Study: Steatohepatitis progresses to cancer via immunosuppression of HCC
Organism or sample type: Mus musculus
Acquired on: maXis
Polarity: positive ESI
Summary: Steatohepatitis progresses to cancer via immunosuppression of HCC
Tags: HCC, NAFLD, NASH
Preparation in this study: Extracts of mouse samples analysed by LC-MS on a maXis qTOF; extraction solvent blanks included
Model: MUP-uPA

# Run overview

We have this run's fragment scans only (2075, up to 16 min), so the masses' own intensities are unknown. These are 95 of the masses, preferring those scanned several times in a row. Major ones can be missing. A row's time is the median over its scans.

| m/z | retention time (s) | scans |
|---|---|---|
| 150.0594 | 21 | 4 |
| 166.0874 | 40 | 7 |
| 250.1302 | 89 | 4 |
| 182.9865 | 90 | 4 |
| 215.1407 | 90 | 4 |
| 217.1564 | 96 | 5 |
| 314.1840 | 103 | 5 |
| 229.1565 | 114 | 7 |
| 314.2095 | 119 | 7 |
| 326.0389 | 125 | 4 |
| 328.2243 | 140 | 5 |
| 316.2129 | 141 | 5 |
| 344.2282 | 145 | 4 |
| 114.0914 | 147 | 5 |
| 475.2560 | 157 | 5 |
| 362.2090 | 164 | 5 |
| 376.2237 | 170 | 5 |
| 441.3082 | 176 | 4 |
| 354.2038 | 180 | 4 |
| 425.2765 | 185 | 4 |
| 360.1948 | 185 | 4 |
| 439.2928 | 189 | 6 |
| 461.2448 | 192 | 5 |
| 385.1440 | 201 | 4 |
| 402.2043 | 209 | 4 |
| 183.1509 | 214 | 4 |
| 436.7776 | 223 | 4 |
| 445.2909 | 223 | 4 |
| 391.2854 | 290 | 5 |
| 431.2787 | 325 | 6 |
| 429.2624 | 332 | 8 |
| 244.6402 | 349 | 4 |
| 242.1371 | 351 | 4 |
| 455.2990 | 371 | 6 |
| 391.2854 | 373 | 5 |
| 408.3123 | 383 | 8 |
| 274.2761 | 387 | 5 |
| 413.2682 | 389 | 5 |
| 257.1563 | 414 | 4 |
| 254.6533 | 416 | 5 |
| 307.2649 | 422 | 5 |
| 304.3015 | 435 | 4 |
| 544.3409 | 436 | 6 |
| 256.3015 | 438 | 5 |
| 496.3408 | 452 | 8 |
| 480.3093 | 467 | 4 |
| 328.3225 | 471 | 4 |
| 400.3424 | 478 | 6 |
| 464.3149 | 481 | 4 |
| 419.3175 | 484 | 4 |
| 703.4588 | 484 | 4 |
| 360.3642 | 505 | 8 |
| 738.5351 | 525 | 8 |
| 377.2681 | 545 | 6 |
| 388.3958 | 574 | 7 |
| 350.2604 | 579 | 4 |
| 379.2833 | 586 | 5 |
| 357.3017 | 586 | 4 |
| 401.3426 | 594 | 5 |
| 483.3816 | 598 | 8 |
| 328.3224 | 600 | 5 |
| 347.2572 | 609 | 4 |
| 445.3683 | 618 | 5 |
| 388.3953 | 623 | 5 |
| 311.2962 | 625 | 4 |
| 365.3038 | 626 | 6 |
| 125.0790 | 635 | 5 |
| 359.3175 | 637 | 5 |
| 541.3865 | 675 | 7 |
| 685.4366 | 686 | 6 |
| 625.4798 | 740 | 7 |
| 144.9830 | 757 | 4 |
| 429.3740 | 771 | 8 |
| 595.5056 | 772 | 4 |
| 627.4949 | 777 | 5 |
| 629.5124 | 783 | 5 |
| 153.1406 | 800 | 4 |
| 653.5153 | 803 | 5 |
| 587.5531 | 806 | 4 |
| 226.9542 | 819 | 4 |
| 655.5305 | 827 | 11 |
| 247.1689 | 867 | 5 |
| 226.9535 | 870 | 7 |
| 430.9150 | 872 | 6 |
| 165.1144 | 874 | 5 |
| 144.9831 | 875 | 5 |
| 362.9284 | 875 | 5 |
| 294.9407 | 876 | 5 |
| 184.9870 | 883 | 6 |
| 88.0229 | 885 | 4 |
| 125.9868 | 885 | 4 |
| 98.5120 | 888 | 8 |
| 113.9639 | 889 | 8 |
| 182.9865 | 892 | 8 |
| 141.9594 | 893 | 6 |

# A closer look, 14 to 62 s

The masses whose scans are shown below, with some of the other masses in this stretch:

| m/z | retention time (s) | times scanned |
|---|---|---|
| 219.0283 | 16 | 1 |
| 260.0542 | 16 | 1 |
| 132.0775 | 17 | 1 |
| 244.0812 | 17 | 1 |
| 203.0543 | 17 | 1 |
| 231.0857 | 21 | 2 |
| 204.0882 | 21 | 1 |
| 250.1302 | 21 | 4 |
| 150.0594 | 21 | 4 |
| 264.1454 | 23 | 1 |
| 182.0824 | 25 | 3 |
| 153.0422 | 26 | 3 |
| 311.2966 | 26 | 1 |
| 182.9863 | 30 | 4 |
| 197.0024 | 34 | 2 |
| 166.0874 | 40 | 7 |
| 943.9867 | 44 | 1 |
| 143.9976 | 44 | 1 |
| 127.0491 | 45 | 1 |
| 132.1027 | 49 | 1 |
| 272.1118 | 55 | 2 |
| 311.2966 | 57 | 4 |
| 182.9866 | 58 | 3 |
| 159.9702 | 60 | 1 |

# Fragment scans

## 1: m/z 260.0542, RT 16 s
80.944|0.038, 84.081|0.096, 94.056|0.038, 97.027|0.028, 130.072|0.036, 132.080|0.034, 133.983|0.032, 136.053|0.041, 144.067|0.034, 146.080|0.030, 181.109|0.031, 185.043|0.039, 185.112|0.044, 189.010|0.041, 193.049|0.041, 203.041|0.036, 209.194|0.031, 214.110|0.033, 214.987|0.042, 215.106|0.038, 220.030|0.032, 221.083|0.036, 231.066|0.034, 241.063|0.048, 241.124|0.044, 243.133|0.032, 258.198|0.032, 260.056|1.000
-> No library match. No formula scored well. Small ions: 146.080 C6H12NO3+.

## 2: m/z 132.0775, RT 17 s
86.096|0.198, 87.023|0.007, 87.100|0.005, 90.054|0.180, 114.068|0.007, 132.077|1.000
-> Ion formula C4H10N3O2+; adduct and structure open.

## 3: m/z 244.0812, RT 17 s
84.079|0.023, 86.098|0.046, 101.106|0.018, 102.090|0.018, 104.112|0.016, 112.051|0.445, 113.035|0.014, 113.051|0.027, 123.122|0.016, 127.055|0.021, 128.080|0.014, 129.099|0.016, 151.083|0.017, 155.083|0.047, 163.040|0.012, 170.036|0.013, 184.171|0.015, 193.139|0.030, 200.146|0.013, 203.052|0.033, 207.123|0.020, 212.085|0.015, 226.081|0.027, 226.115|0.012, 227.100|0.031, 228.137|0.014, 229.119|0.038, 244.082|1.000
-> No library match. Formula candidates: C10H14NO6+, score 0.15.

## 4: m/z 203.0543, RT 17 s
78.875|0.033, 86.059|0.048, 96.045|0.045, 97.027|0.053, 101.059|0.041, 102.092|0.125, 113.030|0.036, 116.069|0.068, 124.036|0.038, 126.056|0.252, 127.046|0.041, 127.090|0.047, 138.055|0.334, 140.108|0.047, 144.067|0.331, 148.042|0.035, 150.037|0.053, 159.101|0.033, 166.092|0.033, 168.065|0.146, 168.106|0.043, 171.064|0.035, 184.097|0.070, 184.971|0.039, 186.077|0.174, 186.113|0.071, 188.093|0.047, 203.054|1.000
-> Ion formula probably C6H12NaO6+. This spectrum alone may not be enough to confirm it.

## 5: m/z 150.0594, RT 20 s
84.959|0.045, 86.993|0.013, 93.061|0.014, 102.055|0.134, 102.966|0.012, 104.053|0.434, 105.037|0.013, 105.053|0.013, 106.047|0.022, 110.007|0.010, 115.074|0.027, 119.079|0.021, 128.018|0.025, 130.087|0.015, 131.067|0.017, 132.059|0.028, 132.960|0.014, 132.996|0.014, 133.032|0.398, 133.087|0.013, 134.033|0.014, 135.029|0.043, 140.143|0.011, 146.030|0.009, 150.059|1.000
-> [M+H]+ of C5H11NO2S, probably Methionine, CSCCC(N)C(=O)O. Estimated probability 0.84. Likely class: Carboxylic acids and derivatives. A better scan would help confirm this.
Possible structures for C5H11NO2S [M+H]+ (probability): Methionine, CSCCC(N)C(=O)O (0.84); none of these (0.16)
Peaks: 102.055 C4H8NO2+ loss of CH4S; 104.053 C4H10NS+ loss of CH2O2; 133.032 C5H9O2S+ loss of NH3; 150.059 C5H12NO2S+ (precursor)

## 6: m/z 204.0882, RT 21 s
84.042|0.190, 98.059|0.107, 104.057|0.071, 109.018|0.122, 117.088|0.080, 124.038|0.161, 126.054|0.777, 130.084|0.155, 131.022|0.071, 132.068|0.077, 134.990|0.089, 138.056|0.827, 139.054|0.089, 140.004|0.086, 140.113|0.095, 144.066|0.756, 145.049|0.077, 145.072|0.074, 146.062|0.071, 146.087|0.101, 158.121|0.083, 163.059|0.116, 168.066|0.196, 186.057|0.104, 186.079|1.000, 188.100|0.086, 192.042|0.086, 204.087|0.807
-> Ion formula C8H14NO5+; adduct and structure open. May be an in-source fragment. Estimated probability 0.98.
Peaks: 98.059 C5H8NO+; 124.038 C6H6NO2+; 126.054 C6H8NO2+ loss of C2H6O3; 130.084 C6H12NO2+ loss of C2H2O3; 138.056 C7H8NO2+; 144.066 C6H10NO3+ loss of C2H4O2; 145.049 C6H9O4+ loss of C2H5NO; 163.059 C6H11O5+ loss of C2H3N; 168.066 C8H10NO3+ loss of 2 H2O; 204.087 C8H14NO5+ (precursor)

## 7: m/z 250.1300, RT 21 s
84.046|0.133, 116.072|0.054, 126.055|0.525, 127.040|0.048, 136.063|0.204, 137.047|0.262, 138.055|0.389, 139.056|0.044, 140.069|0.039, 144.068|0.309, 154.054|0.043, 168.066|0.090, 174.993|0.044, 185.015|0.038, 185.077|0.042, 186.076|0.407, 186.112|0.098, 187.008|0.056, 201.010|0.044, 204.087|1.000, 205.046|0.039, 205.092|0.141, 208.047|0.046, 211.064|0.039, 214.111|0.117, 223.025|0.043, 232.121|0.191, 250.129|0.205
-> [M+H]+ of C10H19NO6; best candidate, uncertain: CCOC1OC(CO)C(O)C(O)C1NC(C)=O. Estimated probability 0.61. Likely class: Organooxygen compounds.
Possible structures for C10H19NO6 [M+H]+ (probability): CCOC1OC(CO)C(O)C(O)C1NC(C)=O (0.61); COC1OC(CO)C(O)C(OC)C1NC(C)=O (0.04); none of these (0.35)
Peaks: 84.046 C4H6NO+; 116.072 C5H10NO2+; 126.055 C6H8NO2+; 127.040 C6H7O3+; 138.055 C7H8NO2+; 168.066 C8H10NO3+; 186.076 C8H12NO4+; 186.112 C9H16NO3+ loss of CH2O2 + H2O; 204.087 C8H14NO5+ loss of C2H6O; 250.129 C10H20NO6+ (precursor)

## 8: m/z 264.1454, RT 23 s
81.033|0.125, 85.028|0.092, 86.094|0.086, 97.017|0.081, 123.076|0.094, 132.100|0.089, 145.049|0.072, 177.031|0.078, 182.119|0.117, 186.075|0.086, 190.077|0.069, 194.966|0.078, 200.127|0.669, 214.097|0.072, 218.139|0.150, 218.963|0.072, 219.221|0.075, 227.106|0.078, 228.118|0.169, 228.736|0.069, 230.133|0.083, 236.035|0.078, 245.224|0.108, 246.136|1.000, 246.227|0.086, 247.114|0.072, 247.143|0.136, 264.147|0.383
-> Ion formula C11H22NO6+; adduct and structure open. A better scan would help confirm this.

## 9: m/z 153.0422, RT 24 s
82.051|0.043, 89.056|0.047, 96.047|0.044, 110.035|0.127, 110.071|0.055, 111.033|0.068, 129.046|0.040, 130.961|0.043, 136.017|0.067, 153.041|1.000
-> Ion formula C5H5N4O2+; adduct and structure open. A better scan would help confirm this.

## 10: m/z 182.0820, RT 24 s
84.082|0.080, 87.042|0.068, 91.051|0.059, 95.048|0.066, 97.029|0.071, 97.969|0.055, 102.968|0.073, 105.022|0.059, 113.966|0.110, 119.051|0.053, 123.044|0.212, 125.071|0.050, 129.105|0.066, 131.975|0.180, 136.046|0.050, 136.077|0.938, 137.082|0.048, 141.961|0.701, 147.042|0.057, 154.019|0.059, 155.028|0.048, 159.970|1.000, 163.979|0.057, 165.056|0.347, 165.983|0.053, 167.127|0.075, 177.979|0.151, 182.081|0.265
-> Ion formula C9H12NO3+; adduct and structure open. Some main peaks are unassigned, so the spectrum may be mixed.

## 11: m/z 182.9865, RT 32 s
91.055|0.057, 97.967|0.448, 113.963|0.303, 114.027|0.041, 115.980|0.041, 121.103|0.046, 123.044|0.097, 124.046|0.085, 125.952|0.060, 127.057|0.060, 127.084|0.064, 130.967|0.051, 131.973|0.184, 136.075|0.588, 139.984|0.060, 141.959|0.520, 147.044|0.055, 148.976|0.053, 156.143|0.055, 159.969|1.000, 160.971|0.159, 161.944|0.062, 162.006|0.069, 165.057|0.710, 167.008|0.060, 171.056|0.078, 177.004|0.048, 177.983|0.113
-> Likely inorganic or metal-containing ion. Estimated probability 0.80.

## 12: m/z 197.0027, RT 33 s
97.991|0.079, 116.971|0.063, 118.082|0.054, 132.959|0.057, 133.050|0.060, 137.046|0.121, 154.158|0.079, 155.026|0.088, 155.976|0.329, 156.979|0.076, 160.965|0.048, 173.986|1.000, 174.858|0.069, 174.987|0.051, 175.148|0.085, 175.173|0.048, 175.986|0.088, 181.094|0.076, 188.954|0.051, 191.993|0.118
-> Likely inorganic or metal-containing ion. A better scan would help confirm this. Estimated probability 0.78.

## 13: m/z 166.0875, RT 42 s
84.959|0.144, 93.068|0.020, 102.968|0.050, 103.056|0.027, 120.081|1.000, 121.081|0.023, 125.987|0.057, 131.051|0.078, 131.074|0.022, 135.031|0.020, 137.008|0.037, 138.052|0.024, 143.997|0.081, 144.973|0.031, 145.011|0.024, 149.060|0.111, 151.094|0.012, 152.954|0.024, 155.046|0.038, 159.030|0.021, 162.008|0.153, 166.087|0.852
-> [M+H]+ of C9H11NO2; best candidate, uncertain: Phenylalanine, NC(Cc1ccccc1)C(=O)O. A better scan would help confirm this. Estimated probability 0.67.
Possible structures for C9H11NO2 [M+H]+ (probability): Phenylalanine, NC(Cc1ccccc1)C(=O)O (0.67); none of these (0.33)
Peaks: 120.081 C8H10N+ loss of CH2O2; 149.060 C9H9O2+ loss of NH3; 166.087 C9H12NO2+ (precursor)

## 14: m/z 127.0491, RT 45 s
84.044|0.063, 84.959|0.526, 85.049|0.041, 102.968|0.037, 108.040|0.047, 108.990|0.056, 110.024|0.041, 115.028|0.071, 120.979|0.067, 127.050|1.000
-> Ion formula C5H7N2O2+; adduct and structure open. A better scan would help confirm this.

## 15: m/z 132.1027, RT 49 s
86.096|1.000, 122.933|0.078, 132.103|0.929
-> [M+H]+ of C6H13NO2; a weak lead is Leucine, CC(C)CC(N)C(=O)O or something close to it. Estimated probability 0.55. Likely class: Carboxylic acids and derivatives. A better scan would help confirm this.
Peaks: 86.096 C5H12N+ loss of CH2O2; 132.103 C6H14NO2+ (precursor)

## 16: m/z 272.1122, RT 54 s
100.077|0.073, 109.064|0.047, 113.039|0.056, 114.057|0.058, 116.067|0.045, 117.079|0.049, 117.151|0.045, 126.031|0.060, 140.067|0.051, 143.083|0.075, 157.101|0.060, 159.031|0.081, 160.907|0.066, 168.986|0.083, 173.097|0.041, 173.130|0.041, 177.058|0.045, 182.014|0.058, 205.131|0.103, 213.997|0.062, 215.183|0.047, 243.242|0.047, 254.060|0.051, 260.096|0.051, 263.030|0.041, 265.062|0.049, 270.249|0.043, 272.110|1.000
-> Ion formula probably C10H19NNaO6+. This ion alone may not settle the call.

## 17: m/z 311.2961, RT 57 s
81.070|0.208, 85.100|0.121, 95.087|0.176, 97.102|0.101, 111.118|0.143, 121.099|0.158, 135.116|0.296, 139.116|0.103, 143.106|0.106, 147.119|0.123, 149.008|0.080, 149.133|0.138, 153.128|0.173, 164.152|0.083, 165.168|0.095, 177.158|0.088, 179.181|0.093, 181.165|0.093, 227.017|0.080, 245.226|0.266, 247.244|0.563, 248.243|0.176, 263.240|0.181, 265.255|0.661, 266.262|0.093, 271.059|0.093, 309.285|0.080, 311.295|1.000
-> Probably FA 18:1 ethyl ester, C20H38O2, as [M+H]+. Estimated probability 0.84.
Peaks: 81.070 C6H9+; 85.100 C6H13+; 95.087 C7H11+; 97.102 C7H13+; 111.118 C8H15+; 121.099 C9H13+; 135.116 C10H15+; 143.106 C8H15O2+; 149.133 C11H17+; 153.128 C10H17O+; 179.181 C13H23+; 245.226 C18H29+; 247.244 C18H31+; 265.255 C18H33O+ loss of C2H6O; 311.295 C20H39O2+ (precursor)

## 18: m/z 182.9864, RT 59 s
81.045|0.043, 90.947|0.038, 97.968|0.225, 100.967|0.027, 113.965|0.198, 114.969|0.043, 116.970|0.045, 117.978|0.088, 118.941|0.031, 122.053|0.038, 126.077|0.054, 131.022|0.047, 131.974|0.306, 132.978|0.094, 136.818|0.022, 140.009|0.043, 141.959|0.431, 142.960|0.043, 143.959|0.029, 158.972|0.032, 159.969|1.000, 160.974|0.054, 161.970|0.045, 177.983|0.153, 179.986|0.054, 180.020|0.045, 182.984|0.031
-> Likely inorganic or metal-containing ion. Estimated probability 0.80.

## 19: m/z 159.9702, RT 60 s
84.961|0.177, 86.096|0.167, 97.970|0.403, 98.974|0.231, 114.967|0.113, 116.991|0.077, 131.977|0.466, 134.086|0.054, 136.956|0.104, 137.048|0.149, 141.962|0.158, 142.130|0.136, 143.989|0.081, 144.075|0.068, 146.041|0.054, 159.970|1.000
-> Ion formula probably C4H2NO4S+. A better scan would help confirm this.

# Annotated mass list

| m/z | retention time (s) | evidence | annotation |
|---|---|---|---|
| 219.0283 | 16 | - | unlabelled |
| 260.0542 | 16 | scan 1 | unlabelled |
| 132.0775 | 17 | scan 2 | probably C4H10N3O2+ |
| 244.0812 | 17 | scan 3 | unlabelled |
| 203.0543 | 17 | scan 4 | tentatively C6H12NaO6+ |
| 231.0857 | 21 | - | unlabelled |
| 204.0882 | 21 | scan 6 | C8H14NO5+ |
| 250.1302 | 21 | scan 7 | tentatively CCOC1OC(CO)C(O)C(O)C1NC(C)=O, C10H19NO6 [M+H]+ |
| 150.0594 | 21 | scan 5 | likely Methionine, C5H11NO2S [M+H]+ |
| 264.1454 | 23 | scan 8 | probably C11H22NO6+ |
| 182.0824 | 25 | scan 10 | probably C9H12NO3+ (the spectrum may be mixed) |
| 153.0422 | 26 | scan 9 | probably C5H5N4O2+ |
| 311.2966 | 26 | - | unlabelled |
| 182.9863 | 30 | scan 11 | probably an inorganic or metal-containing ion |
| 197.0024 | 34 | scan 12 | probably an inorganic or metal-containing ion |
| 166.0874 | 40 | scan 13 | tentatively Phenylalanine, C9H11NO2 [M+H]+ |
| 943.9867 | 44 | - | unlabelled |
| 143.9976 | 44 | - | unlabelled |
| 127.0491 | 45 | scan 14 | probably C5H7N2O2+ |
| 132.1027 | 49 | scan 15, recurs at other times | tentatively Leucine or an isomer, C6H13NO2 [M+H]+ (perhaps background, or a peak's tail) |
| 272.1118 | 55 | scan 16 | tentatively C10H19NNaO6+ |
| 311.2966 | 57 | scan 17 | likely FA 18:1 ethyl ester, C20H38O2 [M+H]+ |
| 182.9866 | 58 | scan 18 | probably an inorganic or metal-containing ion |
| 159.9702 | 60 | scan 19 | tentatively C4H2NO4S+ |